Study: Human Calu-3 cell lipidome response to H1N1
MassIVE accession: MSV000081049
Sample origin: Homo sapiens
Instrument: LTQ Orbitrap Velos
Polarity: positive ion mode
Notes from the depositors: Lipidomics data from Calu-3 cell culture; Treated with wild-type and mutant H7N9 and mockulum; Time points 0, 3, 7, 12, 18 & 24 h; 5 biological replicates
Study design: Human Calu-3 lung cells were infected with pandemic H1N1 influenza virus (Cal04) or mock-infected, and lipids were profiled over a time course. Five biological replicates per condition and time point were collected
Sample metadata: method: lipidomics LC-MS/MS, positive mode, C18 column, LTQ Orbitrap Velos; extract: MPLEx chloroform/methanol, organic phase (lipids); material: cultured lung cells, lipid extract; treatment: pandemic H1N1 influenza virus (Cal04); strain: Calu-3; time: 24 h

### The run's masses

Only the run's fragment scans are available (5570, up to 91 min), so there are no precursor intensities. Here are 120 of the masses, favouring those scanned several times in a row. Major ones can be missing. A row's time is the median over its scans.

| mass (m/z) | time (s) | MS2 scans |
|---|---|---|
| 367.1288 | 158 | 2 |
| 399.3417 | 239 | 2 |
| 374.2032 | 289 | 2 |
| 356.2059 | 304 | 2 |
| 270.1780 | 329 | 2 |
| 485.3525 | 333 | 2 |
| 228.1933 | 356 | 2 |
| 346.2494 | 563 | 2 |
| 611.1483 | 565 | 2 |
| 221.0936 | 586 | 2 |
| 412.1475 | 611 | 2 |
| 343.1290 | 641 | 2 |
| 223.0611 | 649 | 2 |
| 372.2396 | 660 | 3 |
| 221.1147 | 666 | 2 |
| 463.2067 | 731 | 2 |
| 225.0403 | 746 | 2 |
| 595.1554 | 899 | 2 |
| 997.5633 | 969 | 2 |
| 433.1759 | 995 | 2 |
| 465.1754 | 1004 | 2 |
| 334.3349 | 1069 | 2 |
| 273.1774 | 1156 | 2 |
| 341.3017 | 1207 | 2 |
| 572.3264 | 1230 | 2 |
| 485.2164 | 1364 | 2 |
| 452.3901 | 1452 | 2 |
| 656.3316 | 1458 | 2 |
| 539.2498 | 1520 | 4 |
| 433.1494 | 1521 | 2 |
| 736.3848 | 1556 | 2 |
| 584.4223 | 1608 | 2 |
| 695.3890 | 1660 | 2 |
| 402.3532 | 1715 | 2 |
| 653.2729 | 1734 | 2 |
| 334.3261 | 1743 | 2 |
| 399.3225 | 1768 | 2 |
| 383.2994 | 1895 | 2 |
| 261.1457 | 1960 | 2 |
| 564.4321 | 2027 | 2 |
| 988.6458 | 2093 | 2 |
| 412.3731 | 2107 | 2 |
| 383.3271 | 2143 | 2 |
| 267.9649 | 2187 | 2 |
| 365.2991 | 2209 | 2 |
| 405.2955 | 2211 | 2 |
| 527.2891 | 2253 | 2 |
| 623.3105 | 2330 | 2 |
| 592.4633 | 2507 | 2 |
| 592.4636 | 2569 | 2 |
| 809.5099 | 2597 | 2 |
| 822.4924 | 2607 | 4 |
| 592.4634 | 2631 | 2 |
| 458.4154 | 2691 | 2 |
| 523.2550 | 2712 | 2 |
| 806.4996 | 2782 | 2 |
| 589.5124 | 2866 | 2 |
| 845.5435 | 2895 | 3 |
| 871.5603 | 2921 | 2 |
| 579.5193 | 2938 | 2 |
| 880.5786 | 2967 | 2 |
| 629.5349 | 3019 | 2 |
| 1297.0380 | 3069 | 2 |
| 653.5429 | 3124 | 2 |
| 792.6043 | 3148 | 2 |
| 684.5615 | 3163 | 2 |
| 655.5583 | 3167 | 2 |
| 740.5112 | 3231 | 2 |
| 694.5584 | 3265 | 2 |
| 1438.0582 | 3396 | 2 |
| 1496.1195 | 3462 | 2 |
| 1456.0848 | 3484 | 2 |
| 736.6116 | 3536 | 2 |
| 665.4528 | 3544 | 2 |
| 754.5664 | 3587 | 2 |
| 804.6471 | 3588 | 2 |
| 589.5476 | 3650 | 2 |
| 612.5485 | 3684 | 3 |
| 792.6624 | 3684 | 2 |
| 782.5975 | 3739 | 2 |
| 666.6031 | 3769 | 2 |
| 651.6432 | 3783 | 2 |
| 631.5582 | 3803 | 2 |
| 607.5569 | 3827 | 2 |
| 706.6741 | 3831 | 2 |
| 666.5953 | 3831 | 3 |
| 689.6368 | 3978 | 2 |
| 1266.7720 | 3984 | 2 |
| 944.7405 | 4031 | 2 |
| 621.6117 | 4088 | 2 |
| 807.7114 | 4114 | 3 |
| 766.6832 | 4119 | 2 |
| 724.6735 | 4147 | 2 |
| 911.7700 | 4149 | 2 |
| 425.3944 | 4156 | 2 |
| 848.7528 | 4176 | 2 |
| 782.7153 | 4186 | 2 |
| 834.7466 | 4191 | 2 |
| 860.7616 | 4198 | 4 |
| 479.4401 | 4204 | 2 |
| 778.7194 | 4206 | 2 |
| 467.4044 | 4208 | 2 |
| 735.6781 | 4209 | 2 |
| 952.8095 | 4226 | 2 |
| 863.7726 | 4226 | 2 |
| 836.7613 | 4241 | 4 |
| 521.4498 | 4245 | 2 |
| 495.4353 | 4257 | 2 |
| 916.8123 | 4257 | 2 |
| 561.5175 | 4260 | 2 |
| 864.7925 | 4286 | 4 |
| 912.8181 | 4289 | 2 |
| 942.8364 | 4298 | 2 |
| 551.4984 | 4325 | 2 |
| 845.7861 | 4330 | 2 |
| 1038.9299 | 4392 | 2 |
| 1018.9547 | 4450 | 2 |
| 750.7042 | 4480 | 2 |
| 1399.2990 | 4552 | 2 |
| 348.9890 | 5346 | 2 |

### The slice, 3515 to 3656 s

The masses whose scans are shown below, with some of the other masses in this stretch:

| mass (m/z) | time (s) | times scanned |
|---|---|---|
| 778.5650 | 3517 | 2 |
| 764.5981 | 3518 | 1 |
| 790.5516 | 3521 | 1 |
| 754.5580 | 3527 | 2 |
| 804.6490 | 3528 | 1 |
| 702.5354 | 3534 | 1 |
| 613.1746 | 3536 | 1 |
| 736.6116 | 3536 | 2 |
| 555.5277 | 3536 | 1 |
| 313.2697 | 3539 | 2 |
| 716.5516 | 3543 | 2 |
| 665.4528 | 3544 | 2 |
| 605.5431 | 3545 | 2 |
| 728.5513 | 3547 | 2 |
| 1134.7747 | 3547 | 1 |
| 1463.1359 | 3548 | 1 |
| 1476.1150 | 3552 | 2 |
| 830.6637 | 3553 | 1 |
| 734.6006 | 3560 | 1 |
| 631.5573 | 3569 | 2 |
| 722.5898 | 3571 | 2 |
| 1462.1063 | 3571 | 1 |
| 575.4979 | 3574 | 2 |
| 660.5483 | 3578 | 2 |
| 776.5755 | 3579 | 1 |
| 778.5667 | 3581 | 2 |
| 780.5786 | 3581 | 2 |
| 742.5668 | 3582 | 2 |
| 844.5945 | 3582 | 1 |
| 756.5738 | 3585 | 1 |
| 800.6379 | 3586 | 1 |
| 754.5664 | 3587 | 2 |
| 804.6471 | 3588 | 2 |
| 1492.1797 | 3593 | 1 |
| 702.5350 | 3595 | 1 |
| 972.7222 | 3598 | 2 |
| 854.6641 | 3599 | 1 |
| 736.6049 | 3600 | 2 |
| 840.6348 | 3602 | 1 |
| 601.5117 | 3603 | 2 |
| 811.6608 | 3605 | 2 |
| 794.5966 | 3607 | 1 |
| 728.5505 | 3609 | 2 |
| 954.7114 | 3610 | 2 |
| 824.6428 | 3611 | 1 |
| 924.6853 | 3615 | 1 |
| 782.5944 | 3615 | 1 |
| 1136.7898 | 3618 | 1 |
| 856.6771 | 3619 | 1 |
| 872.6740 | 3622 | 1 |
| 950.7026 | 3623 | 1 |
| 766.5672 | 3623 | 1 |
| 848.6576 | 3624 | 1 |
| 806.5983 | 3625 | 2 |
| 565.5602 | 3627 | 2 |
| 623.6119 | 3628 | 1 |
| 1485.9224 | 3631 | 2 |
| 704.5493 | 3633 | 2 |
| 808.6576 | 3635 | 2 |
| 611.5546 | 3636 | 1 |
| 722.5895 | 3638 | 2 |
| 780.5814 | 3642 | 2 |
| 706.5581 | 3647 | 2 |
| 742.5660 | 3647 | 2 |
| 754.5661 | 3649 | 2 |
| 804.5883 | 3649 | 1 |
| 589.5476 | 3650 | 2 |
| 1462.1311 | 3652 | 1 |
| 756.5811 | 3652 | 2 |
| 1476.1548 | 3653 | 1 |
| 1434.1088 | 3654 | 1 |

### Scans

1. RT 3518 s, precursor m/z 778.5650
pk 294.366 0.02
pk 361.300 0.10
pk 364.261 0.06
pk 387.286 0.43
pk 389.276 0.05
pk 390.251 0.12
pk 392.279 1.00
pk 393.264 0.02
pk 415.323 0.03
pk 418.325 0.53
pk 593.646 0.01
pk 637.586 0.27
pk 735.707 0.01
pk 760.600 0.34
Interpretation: Ion formula C45H81NO7P+; adduct and structure open. A better scan would help confirm this. Estimated probability 0.95.
Fragment ions: 387.286: C25H39O3+; 637.586: C44H77O2+ (loss of CH4NO5P)

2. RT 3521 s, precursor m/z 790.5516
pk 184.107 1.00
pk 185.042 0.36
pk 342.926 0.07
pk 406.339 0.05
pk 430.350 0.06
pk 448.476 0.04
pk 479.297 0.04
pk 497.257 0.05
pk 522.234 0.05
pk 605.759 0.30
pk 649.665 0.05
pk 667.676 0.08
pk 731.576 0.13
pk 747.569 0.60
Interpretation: Best ion formula, uncertain: C42H81NO10P+. Estimated probability 0.56. Likely class: Glycerophospholipids.
Fragment ions: 185.042: C8H9O5+; 406.339: C22H49NO3P+

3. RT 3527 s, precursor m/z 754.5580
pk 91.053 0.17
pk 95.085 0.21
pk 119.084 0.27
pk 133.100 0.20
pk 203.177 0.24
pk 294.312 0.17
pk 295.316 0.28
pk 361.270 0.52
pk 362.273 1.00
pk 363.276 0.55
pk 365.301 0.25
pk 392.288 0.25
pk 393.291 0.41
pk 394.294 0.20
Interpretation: Low-mass fragments fit 133.100 C10H13+, 119.084 C9H11+, 95.085 C7H11+, 91.053 C7H7+.

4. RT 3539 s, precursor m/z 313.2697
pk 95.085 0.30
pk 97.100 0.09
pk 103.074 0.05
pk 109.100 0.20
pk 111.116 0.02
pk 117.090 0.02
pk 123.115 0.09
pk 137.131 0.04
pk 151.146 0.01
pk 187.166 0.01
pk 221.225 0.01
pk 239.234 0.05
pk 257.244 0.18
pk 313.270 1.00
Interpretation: Likely the lipid MG 16:0 (C19H38O4, [M+H-H2O]+). Estimated probability 0.74.
Fragment ions: 95.085: C7H11+; 97.100: C7H13+; 103.074: C5H11O2+; 109.100: C8H13+; 111.116: C8H15+; 117.090: C6H13O2+ (loss of C13H24O); 123.115: C9H15+ (loss of C10H22O3); 137.131: C10H17+ (loss of C9H20O3); 151.146: C11H19+ (loss of C8H18O3); 187.166: C11H23O2+ (loss of C8H14O); 221.225: C16H29+ (loss of C3H8O3); 239.234: C16H31O+ (loss of C3H6O2); 257.244: C16H33O2+ (loss of C3H4O); 313.270: C19H37O3+ (precursor)

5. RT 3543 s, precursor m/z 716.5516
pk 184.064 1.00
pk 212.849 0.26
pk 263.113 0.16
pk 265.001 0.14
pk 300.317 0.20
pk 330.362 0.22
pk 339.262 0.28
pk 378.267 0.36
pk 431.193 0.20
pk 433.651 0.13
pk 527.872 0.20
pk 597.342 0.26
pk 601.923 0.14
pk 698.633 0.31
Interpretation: Ion formula C40H79NO7P+; adduct and structure open. A better scan would help confirm this.

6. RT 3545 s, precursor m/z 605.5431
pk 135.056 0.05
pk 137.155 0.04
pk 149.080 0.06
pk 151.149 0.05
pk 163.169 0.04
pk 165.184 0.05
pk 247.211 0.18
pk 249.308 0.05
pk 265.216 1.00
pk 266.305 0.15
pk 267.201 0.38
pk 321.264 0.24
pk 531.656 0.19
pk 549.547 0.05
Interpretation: Ion formula C39H73O4+; adduct and structure open. A better scan would help confirm this.

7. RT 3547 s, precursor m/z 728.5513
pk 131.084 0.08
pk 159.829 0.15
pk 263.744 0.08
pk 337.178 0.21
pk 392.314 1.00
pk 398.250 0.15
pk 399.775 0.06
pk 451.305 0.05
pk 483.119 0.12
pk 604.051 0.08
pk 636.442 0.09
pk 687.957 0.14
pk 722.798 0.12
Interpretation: Ion formula C41H79NO7P+; adduct and structure open. A better scan would help confirm this.

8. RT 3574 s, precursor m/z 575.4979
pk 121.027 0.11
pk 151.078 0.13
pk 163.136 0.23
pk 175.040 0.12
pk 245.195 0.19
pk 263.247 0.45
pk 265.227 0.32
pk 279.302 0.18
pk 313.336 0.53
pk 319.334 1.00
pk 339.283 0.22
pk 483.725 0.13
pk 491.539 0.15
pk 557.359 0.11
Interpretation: Best ion formula, uncertain: C37H67O4+. Some main peaks are unassigned, so the spectrum may be mixed.

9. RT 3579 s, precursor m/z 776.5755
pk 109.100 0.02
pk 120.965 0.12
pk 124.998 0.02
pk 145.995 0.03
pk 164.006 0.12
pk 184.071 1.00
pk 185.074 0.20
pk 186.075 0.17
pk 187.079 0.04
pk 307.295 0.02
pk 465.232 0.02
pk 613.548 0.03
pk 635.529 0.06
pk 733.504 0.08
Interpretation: Likely the lipid PC 34:1;O (C42H82NO9P, [M+H]+). Estimated probability 0.84.
Fragment ions: 184.071: C5H15NO4P+; 635.529: C36H76O6P+ (loss of C6H7NO3)

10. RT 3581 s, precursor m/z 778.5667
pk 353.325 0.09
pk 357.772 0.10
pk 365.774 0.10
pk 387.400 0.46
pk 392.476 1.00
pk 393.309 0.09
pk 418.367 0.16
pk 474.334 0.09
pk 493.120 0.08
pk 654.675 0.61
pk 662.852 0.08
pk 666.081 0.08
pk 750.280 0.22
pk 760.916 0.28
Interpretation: Ion formula C45H81NO7P+; adduct and structure open. A better scan would help confirm this. Some main peaks are unassigned, so the spectrum may be mixed.

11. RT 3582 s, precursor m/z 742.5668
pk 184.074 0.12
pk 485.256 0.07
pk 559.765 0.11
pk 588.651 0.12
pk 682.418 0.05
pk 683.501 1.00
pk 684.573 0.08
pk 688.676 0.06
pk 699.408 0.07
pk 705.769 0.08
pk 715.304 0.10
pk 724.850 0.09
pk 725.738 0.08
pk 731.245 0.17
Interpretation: Ion formula C42H81NO7P+; adduct and structure open. A better scan would help confirm this.

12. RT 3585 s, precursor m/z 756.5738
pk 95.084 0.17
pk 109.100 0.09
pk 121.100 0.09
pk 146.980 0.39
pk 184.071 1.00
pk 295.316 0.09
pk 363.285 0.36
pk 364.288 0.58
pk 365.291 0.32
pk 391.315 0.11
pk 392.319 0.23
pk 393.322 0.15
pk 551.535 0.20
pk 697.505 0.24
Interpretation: Best ion formula, uncertain: C43H81NO7P+. What was isolated is the M+2 isotope of that ion.

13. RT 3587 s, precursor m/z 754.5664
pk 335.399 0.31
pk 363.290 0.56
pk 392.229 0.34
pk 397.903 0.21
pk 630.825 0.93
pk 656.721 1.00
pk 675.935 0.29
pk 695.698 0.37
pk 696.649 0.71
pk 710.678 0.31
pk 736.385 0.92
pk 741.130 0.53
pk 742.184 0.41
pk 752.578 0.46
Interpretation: Ion formula C43H81NO7P+; adduct and structure open. A better scan would help confirm this.

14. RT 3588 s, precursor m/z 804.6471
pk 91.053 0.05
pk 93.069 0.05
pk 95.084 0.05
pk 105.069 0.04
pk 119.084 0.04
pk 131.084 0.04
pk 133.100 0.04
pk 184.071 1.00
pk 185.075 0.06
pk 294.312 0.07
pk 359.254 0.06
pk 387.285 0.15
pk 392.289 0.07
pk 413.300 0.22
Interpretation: Low-mass fragments fit 95.084 C7H11+, 91.053 C7H7+.

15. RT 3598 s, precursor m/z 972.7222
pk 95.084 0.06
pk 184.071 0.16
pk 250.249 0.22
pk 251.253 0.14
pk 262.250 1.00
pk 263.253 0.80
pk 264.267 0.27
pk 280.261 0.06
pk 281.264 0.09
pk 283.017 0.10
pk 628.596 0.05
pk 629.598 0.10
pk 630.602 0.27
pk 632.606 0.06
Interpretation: C54H102NO13+; most likely C54H101NO13 as [M+H]+. No structure assigned.

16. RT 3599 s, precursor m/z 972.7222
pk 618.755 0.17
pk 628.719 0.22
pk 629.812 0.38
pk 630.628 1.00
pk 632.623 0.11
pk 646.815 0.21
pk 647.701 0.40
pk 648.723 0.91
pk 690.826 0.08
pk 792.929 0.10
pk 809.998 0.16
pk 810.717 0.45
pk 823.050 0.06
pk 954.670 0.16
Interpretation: Best ion formula, uncertain: C54H102NO13+. A better scan would help confirm this.

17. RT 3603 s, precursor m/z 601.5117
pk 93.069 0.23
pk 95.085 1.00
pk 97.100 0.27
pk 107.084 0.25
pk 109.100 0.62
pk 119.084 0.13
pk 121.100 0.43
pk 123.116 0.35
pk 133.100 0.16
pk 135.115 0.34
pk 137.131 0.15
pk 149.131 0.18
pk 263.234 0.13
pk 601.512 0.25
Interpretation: C39H69O4+; most likely C39H70O5 as [M+H-H2O]+. No structure assigned. Estimated probability 0.85.
Fragment ions: 93.069: C7H9+; 95.085: C7H11+; 97.100: C7H13+; 107.084: C8H11+; 109.100: C8H13+; 119.084: C9H11+; 121.100: C9H13+; 123.116: C9H15+; 133.100: C10H13+; 135.115: C10H15+; 137.131: C10H17+; 149.131: C11H17+; 263.234: C18H31O+; 601.512: C39H69O4+ (precursor)

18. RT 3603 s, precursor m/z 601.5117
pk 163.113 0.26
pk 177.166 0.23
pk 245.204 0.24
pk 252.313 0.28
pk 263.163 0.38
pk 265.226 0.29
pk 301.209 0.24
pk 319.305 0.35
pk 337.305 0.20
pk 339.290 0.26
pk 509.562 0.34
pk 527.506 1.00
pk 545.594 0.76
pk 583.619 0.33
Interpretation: Best ion formula, uncertain: C39H69O4+. A better scan would help confirm this. Some main peaks are unassigned, so the spectrum may be mixed.

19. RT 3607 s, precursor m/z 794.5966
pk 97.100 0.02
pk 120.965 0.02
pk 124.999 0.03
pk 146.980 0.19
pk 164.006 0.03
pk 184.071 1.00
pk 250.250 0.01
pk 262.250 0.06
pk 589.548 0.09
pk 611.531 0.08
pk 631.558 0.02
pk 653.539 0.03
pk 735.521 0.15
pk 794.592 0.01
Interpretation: [M+H]+ of PC O-38:5, C46H84NO7P. Estimated probability 0.92.
Fragment ions: 184.071: C5H15NO4P+; 262.250: C18H32N+; 589.548: C39H73O3+; 794.592: C46H85NO7P+ (precursor)

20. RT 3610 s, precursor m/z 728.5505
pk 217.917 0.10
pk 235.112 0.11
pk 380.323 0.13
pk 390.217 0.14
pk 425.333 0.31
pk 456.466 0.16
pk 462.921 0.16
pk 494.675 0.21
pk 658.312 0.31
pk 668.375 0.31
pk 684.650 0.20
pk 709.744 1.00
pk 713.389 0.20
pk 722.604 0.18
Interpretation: Ion formula C41H79NO7P+; adduct and structure open. A better scan would help confirm this.

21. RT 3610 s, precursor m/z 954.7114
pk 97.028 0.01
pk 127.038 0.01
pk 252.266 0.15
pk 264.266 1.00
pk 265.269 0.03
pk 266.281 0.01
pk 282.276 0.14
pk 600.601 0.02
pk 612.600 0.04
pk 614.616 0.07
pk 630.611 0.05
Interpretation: Tentatively the lipid Hex2Cer 42:2;O2 (C54H101NO13, [M+H-H2O]+). Estimated probability 0.60.
Fragment ions: 252.266: C17H34N+; 264.266: C18H34N+; 282.276: C18H36NO+; 614.616: C42H80NO+; 630.611: C42H80NO2+

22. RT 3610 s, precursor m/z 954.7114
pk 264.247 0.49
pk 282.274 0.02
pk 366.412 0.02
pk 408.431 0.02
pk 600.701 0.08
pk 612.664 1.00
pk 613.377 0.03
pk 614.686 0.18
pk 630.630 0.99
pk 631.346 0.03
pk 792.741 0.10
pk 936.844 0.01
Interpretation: Ion formula C54H100NO12+; adduct and structure open. A better scan would help confirm this.

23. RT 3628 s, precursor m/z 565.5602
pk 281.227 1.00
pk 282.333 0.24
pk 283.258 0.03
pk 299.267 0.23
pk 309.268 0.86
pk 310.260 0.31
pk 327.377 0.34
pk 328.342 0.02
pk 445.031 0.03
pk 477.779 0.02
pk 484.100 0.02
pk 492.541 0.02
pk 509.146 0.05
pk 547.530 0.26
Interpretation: Ion formula C36H73N2O2+; adduct and structure open. A better scan would help confirm this.

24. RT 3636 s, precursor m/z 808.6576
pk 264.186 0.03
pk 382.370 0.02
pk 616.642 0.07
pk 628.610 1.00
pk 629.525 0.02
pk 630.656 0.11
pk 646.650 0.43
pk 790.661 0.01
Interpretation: Ion formula C48H90NO8+; adduct and structure open. A better scan would help confirm this. Estimated probability 0.98.
Fragment ions: 628.610: C43H80O2+•

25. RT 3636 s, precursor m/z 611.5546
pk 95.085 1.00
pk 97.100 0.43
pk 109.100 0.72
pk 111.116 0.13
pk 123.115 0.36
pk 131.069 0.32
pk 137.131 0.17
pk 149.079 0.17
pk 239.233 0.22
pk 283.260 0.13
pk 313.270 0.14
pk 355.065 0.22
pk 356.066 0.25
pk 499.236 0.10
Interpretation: Best ion formula, uncertain: C38H75O5+.
Fragment ions: 95.085: C7H11+; 97.100: C7H13+; 109.100: C8H13+; 111.116: C8H15+; 123.115: C9H15+; 131.069: C6H11O3+; 137.131: C10H17+; 149.079: C6H13O4+; 239.233: C16H31O+; 283.260: C18H35O2+; 313.270: C19H37O3+

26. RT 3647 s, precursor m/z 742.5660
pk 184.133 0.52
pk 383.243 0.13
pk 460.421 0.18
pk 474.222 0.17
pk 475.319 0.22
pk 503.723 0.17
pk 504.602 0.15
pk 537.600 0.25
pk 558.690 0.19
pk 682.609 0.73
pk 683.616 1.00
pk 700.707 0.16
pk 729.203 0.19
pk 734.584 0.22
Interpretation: Best ion formula, uncertain: C42H81NO7P+. A better scan would help confirm this.

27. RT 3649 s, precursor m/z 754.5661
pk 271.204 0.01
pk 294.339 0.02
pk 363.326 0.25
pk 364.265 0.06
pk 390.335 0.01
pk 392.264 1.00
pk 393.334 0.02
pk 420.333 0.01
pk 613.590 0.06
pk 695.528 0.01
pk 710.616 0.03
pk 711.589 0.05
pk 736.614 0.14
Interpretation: Ion formula C43H81NO7P+; adduct and structure open. Estimated probability 0.96. Likely class: Glycerophospholipids. A better scan would help confirm this.

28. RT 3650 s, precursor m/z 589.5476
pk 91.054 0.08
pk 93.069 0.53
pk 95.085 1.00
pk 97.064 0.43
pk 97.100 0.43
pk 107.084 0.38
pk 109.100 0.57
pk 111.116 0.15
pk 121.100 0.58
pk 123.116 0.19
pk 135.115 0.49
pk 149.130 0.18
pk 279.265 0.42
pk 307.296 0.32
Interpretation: C39H73O3+; most likely C39H72O3 as [M+H]+. No structure assigned. Estimated probability 0.89.
Fragment ions: 91.054: C7H7+; 93.069: C7H9+; 95.085: C7H11+; 97.064: C6H9O+; 97.100: C7H13+; 107.084: C8H11+; 109.100: C8H13+; 111.116: C8H15+; 121.100: C9H13+; 123.116: C9H15+; 135.115: C10H15+; 149.130: C11H17+; 279.265: C19H35O+; 307.296: C21H39O+

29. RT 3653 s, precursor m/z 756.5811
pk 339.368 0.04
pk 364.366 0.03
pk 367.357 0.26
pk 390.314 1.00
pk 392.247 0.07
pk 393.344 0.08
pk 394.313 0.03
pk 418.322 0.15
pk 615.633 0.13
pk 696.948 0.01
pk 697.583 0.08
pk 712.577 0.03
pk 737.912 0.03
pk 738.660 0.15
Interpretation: Ion formula C43H83NO7P+; adduct and structure open. A better scan would help confirm this.

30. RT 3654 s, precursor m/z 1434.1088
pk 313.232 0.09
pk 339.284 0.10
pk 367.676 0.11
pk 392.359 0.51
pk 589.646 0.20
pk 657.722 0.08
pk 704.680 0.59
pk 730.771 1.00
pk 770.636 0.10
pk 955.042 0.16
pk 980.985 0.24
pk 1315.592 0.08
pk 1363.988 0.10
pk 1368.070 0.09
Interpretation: Best ion formula, uncertain: C78H160N2NaO14P2+. Another ion of the same compound would help confirm this. Some main peaks are unassigned, so the spectrum may be mixed.

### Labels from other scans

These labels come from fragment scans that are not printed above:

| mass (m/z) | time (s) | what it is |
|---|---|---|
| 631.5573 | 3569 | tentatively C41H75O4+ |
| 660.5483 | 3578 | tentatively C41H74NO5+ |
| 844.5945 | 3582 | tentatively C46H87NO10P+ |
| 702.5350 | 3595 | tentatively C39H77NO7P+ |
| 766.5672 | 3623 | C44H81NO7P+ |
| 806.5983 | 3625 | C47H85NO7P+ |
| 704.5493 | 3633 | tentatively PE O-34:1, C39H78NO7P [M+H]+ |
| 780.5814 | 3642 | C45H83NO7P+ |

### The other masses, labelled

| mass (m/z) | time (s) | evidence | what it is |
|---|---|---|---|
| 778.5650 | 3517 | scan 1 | probably C45H81NO7P+ |
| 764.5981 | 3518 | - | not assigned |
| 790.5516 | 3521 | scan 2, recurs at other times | tentatively C42H81NO10P+ (perhaps background, or a peak's tail) |
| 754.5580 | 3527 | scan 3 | not assigned |
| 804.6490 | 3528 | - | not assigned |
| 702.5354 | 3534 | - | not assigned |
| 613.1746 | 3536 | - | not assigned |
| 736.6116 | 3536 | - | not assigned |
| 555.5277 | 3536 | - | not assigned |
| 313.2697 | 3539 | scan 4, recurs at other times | likely MG 16:0, C19H38O4 [M+H-H2O]+ (perhaps background, or a peak's tail) |
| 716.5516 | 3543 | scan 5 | probably C40H79NO7P+ |
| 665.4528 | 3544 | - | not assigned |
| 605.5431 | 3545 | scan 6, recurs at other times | probably C39H73O4+ (perhaps background, or a peak's tail) |
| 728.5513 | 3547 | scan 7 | probably C41H79NO7P+ |
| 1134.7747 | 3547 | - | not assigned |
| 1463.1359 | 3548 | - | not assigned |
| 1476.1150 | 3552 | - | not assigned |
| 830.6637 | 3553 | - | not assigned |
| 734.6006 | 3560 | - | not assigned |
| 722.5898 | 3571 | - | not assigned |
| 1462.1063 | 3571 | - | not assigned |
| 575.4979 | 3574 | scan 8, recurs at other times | tentatively C37H67O4+ (the spectrum may be mixed) (perhaps background, or a peak's tail) |
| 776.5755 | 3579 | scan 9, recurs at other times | likely PC 34:1;O, C42H82NO9P [M+H]+ (perhaps background, or a peak's tail) |
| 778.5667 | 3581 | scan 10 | probably C45H81NO7P+ (the spectrum may be mixed) |
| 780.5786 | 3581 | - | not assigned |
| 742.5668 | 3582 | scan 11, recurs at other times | probably C42H81NO7P+ (perhaps background, or a peak's tail) |
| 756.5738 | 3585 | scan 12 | perhaps an isotope peak of C43H81NO7P+ |
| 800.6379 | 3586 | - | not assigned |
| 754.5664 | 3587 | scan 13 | probably C43H81NO7P+ |
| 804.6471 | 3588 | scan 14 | not assigned |
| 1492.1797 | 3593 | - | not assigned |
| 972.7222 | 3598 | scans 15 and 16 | probably C54H101NO13 [M+H]+ |
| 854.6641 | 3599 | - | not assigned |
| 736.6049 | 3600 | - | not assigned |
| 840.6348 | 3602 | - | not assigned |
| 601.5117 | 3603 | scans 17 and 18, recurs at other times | probably C39H70O5 [M+H-H2O]+ (perhaps background, or a peak's tail) |
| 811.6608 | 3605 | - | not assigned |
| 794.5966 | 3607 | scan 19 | PC O-38:5, C46H84NO7P [M+H]+ |
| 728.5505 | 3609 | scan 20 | probably C41H79NO7P+ |
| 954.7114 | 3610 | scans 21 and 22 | tentatively Hex2Cer 42:2;O2, C54H101NO13 [M+H-H2O]+ |
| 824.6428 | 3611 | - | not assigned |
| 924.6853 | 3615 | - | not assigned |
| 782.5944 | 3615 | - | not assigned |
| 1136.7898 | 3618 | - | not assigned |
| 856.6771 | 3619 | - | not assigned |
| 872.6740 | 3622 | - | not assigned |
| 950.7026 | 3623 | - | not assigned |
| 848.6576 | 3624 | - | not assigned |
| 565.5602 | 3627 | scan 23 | probably C36H73N2O2+ |
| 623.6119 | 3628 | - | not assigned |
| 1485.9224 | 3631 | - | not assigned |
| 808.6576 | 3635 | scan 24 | probably C48H90NO8+ |
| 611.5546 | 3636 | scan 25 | tentatively C38H75O5+ |
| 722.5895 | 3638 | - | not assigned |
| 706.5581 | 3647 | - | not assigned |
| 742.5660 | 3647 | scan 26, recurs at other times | tentatively C42H81NO7P+ (perhaps background, or a peak's tail) |
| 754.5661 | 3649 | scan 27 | probably C43H81NO7P+ |
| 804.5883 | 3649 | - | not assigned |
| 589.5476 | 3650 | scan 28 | probably C39H72O3 [M+H]+ |
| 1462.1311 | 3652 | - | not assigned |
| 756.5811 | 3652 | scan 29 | probably C43H83NO7P+ |
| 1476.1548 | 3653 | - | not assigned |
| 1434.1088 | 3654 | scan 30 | tentatively C78H160N2NaO14P2+ (the spectrum may be mixed) |